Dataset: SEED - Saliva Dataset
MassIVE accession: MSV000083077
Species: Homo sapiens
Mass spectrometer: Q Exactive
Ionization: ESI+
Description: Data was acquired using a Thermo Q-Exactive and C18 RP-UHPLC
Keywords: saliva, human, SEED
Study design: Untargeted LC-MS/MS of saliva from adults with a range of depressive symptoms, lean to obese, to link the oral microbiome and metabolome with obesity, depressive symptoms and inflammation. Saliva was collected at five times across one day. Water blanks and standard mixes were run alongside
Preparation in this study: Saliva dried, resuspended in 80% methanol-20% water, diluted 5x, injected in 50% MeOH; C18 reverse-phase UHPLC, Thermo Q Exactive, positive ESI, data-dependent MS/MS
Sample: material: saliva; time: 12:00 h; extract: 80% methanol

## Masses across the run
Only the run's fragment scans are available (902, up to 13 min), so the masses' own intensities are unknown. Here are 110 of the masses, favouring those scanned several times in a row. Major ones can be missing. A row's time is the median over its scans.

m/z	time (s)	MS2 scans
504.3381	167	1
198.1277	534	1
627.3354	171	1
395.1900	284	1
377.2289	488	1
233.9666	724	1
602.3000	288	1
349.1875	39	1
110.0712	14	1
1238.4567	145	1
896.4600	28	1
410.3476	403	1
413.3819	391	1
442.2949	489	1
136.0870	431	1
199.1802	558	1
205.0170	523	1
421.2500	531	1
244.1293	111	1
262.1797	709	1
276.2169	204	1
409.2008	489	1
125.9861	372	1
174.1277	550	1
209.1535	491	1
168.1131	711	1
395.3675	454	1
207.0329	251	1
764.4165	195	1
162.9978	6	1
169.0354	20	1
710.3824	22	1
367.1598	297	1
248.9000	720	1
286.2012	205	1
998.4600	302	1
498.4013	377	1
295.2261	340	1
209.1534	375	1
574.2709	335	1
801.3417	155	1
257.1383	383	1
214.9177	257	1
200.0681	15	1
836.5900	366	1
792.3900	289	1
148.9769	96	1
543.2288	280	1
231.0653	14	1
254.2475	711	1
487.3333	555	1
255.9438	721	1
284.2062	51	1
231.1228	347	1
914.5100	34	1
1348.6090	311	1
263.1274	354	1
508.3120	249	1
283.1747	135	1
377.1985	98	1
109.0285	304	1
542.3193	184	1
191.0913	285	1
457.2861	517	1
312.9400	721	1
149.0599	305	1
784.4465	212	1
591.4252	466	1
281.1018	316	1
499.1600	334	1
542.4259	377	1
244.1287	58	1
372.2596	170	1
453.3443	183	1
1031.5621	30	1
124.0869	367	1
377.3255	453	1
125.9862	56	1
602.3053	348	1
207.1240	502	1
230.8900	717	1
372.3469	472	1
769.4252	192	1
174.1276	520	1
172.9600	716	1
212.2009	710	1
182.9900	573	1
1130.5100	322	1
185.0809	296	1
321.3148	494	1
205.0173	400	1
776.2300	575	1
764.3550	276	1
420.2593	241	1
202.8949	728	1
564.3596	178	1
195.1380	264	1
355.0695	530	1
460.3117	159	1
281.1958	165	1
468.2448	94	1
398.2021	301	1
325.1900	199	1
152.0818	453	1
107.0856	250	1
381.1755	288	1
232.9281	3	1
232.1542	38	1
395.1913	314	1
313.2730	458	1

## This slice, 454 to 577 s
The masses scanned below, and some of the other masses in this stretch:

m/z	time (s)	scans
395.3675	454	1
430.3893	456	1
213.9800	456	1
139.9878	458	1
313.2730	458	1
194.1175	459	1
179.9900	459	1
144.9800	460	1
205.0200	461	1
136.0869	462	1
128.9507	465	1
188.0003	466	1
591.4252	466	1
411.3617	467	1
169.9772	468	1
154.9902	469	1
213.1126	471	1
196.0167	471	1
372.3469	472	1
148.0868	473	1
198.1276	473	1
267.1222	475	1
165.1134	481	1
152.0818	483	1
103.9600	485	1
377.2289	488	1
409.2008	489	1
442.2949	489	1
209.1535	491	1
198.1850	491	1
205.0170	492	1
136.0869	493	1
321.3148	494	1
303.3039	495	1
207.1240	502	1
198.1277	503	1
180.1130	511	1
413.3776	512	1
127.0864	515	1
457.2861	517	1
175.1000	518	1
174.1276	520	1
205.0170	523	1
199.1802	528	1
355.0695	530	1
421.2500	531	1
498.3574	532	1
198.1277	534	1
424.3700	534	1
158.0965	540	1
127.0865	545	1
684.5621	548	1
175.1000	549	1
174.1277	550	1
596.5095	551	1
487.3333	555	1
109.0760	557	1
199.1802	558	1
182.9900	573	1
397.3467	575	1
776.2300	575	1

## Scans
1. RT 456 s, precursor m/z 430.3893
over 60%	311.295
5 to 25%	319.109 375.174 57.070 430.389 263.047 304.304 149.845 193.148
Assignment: Ion formula probably C25H52NO4+. This scan alone may not settle the call. (p = 0.76).
Annotated peaks: 430.389: C25H52NO4+ (precursor); 311.295: C20H39O2+; 57.070: C4H9+

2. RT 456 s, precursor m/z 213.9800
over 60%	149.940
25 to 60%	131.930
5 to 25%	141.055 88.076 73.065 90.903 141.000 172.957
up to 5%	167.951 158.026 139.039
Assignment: Reads as inorganic or metal-containing ion. (p = 0.80)

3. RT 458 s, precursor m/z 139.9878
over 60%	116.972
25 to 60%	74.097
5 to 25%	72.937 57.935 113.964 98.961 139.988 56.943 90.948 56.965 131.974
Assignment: Reads as inorganic or metal-containing ion. This scan alone may not settle the call. (p = 0.78)

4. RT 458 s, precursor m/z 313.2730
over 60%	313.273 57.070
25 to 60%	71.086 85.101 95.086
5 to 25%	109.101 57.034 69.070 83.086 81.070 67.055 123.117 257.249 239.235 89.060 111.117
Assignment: Likely the lipid MG 16:0 (C19H38O4, [M+H-H2O]+). (p = 0.84).
Annotated peaks: 313.273: C19H37O3+ (precursor); 123.117: C9H15+; 111.117: C8H15+; 109.101: C8H13+; 95.086: C7H11+; 85.101: C6H13+; 83.086: C6H11+; 81.070: C6H9+; 71.086: C5H11+; 69.070: C5H9+; 67.055: C5H7+; 57.070: C4H9+; 57.034: C3H5O+

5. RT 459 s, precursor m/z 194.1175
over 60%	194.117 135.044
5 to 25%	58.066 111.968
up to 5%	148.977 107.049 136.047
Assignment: Ion C11H16NO2+, likely [M+H]+ of C11H15NO2; structure open. This scan alone may not settle the call. (p = 0.81).
Chance of each structure for C11H15NO2 [M+H]+: 0.29 Butyl 4-aminobenzoate, CCCCOC(=O)c1ccc(N)cc1; 0.04 pentyl pyridine-4-carboxylate, CCCCCOC(=O)c1ccncc1; 0.67 something else
Annotated peaks: 194.117: C11H16NO2+ (precursor); 135.044: C8H7O2+ (C3H9N lost); 107.049: C7H7O+ (C4H9NO lost); 58.066: C3H8N+

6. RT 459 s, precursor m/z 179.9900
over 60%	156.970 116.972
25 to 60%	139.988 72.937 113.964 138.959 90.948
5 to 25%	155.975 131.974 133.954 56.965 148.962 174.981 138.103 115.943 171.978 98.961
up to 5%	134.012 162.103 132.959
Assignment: Reads as inorganic or metal-containing ion. (p = 0.80)

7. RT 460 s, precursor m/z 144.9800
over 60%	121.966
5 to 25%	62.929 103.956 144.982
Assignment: Reads as inorganic or metal-containing ion. (p = 0.80)

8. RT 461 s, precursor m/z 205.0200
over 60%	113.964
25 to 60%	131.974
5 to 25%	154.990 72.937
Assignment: Reads as inorganic or metal-containing ion. (p = 0.80)

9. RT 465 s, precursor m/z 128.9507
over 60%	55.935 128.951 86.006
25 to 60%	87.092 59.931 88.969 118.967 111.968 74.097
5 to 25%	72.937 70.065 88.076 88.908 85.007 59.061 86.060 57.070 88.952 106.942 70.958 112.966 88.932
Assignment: Reads as inorganic or metal-containing ion. This scan alone may not settle the call. (p = 0.78)

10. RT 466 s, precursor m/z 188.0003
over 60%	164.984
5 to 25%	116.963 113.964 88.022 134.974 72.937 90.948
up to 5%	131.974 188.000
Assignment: Reads as inorganic or metal-containing ion. (p = 0.80)

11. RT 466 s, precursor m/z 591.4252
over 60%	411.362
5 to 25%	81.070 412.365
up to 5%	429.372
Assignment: [M+H]+ of C35H58O7; a weak lead is CCC(CCC(C)C1CCC2C3C(=O)C=C4CC(OC5OC(CO)C(O)C(O)C5O)CCC4(C)C3CCC12C)C(C)C or something close to it. (p = 0.65). Likely class: Steroids and steroid derivatives.
Annotated peaks: 429.372: C29H49O2+; 411.362: C29H47O+; 81.070: C6H9+

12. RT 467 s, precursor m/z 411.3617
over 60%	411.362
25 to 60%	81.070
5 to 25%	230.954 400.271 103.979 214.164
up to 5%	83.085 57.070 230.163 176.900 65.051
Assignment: Ion formula probably C29H47O+. (p = 0.51).
Chance of each structure for C29H46O [M+H]+: 0.20 Stigmasta-3,5-dien-7-one, CCC(CCC(C)C1CCC2C3C(=O)C=C4C=CCCC4(C)C3CCC12C)C(C)C; 0.04 CCC(C=CC(C)C1CCC2C3CC(=O)C4=CCCCC4(C)C3CCC12C)C(C)C; 0.03 CCCCCC1(C=O)CCC(c2ccc(CCC3CCC(CCC)CC3)cc2)CC1; 0.73 something else
Annotated peaks: 411.362: C29H47O+ (precursor); 83.085: C6H11+; 81.070: C6H9+; 57.070: C4H9+

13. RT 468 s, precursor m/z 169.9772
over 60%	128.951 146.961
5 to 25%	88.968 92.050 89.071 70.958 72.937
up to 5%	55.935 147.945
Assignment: Reads as inorganic or metal-containing ion. (p = 0.80)

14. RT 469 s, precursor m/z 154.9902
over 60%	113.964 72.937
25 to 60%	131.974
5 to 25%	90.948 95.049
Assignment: Reads as inorganic or metal-containing ion. (p = 0.80)

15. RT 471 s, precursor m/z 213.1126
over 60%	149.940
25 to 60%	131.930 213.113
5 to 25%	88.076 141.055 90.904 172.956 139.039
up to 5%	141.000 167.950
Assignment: Reads as inorganic or metal-containing ion. (p = 0.80)

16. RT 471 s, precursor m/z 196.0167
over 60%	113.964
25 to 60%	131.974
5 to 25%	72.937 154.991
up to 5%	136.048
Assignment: Reads as inorganic or metal-containing ion. (p = 0.80)

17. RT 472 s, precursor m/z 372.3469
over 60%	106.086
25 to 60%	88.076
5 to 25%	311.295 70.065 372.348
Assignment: Likely N,N-bis(2-hydroxyethyl)octadecanamide, CCCCCCCCCCCCCCCCCC(=O)N(CCO)CCO or a close isomer (C22H45NO3, [M+H]+). (p = 0.77). Likely class: Fatty Acyls.
Annotated peaks: 372.348: C22H46NO3+ (precursor); 311.295: C20H39O2+ (C2H7NO lost); 106.086: C4H12NO2+; 88.076: C4H10NO+; 70.065: C4H8N+

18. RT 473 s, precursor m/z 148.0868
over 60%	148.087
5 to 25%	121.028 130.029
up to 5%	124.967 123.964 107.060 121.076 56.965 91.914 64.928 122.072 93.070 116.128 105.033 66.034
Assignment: Ion formula probably C8H10N3+.

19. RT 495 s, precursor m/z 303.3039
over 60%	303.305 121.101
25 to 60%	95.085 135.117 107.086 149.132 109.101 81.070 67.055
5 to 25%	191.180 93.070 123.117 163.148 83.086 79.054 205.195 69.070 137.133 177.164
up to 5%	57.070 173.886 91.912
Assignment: The ion is C22H39+. (p = 0.98).
Chance of each structure for C22H40O [M+H-H2O]+: 0.05 2-ethyl-3-[(2Z,5Z)-octadeca-2,5-dienyl]oxirane, CCCCCCCCCCCCC=CCC=CCC1OC1CC; 0.03 CCC=CCC=CCC=CC(O)CCCCCCCCCCC (in silico); 0.03 2-dodecyl-3-[(2Z,5Z)-octa-2,5-dienyl]oxirane, CCC=CCC=CCC1OC1CCCCCCCCCCCC; 0.89 something else
Annotated peaks: 303.305: C22H39+ (precursor); 205.195: C15H25+ (C7H14 lost); 191.180: C14H23+; 177.164: C13H21+; 163.148: C12H19+; 149.132: C11H17+; 137.133: C10H17+; 135.117: C10H15+; 123.117: C9H15+; 121.101: C9H13+; 109.101: C8H13+; 107.086: C8H11+; 95.085: C7H11+; 93.070: C7H9+; 83.086: C6H11+; 81.070: C6H9+; 79.054: C6H7+; 69.070: C5H9+; 67.055: C5H7+; 57.070: C4H9+

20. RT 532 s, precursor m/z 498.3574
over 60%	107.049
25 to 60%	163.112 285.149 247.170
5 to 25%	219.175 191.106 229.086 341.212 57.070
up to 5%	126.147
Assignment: The ion is C31H48NO4+. (p = 0.98).
Annotated peaks: 341.212: C22H29O3+; 285.149: C18H21O3+; 247.170: C16H23O2+; 229.086: C14H13O3+; 219.175: C15H23O+; 191.106: C12H15O2+; 163.112: C11H15O+; 107.049: C7H7O+; 57.070: C4H9+

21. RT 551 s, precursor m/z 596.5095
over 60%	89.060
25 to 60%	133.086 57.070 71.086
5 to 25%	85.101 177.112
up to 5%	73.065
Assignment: Ion C32H70NO8+, likely [M+NH4]+ of C32H66O8; structure open. (p = 0.96). Likely class: Organooxygen compounds.
Chance of each structure for C32H66O8 [M+NH4]+: 0.51 CCCCCCCCCCCCCCCCCCOCCOCCOCCOCCOCCOCCOCCO; 0.49 something else
Annotated peaks: 85.101: C6H13+; 73.065: C4H9O+; 71.086: C5H11+; 57.070: C4H9+

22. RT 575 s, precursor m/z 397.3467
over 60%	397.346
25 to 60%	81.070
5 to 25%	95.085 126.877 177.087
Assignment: The ion is C28H45O+. (p = 0.97). Likely class: Steroids and steroid derivatives.
Chance of each structure for C28H44O [M+H]+: 0.28 CC(C)CCCC(C)C1CCC2C3CC45C=CC(=O)C4CCC5(C)C3CCC12C; 0.10 CC(C)C(C)C=CC(C)C1CCC2C3CC(=O)C45CC4CCC5(C)C3CCC12C; 0.07 campesta-3,5-dien-7-one, CC(C)C(C)CCC(C)C1CCC2C3C(=O)C=C4C=CCCC4(C)C3CCC12C; 0.55 something else
Annotated peaks: 397.346: C28H45O+ (precursor); 95.085: C7H11+; 81.070: C6H9+

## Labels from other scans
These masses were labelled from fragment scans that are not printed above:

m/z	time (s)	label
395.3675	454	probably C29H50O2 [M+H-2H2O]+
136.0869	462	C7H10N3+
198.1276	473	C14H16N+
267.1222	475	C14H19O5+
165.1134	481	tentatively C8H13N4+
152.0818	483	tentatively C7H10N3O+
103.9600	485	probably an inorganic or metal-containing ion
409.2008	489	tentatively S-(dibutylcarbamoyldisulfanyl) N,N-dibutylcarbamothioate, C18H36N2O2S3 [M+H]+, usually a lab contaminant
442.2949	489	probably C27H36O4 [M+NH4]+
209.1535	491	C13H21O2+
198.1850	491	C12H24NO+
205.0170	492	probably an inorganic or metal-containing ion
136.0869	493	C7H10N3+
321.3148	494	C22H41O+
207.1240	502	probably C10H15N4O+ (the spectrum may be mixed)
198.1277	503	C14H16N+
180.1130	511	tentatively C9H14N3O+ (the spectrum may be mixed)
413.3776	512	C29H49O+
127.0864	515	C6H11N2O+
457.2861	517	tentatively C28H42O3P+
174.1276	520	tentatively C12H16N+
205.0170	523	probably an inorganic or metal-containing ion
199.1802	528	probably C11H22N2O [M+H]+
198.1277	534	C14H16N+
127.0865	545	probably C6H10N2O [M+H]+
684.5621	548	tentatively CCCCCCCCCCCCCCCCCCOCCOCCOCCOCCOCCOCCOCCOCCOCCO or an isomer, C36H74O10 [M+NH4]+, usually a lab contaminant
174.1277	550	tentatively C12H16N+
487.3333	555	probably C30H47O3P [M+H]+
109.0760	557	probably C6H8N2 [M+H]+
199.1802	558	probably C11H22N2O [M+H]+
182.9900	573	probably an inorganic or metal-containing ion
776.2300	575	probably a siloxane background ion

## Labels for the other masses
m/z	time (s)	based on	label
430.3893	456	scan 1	tentatively C25H52NO4+
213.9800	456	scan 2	probably an inorganic or metal-containing ion
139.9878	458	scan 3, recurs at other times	probably an inorganic or metal-containing ion (perhaps background, or a peak's tail)
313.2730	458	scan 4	likely MG 16:0, C19H38O4 [M+H-H2O]+
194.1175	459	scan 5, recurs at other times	probably C11H15NO2 [M+H]+ (perhaps background, or a peak's tail)
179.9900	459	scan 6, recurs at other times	probably an inorganic or metal-containing ion (perhaps background, or a peak's tail)
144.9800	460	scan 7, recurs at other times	probably an inorganic or metal-containing ion (perhaps background, or a peak's tail)
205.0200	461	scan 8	probably an inorganic or metal-containing ion
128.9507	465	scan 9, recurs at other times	probably an inorganic or metal-containing ion (perhaps background, or a peak's tail)
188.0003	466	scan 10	probably an inorganic or metal-containing ion
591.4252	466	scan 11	tentatively CCC(CCC(C)C1CCC2C3C(=O)C=C4CC(OC5OC(CO)C(O)C(O)C5O)CCC4(C)C3CCC12C)C(C)C or an isomer, C35H58O7 [M+H]+
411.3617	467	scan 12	tentatively C29H47O+
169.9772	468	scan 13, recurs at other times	probably an inorganic or metal-containing ion (perhaps background, or a peak's tail)
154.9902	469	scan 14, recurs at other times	probably an inorganic or metal-containing ion (perhaps background, or a peak's tail)
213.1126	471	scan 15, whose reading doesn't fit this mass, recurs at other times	unknown (perhaps background, or a peak's tail)
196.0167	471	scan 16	probably an inorganic or metal-containing ion
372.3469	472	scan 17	likely N,N-bis(2-hydroxyethyl)octadecanamide or an isomer, C22H45NO3 [M+H]+, usually a lab contaminant
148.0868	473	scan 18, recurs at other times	tentatively C8H10N3+ (perhaps background, or a peak's tail)
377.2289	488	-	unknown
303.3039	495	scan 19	C22H39+
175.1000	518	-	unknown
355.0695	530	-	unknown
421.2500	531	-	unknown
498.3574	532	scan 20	C31H48NO4+
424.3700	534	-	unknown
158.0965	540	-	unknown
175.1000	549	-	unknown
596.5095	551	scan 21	probably C32H66O8 [M+NH4]+, in a PEG-type series, so probably a contaminant
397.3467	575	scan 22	C28H45O+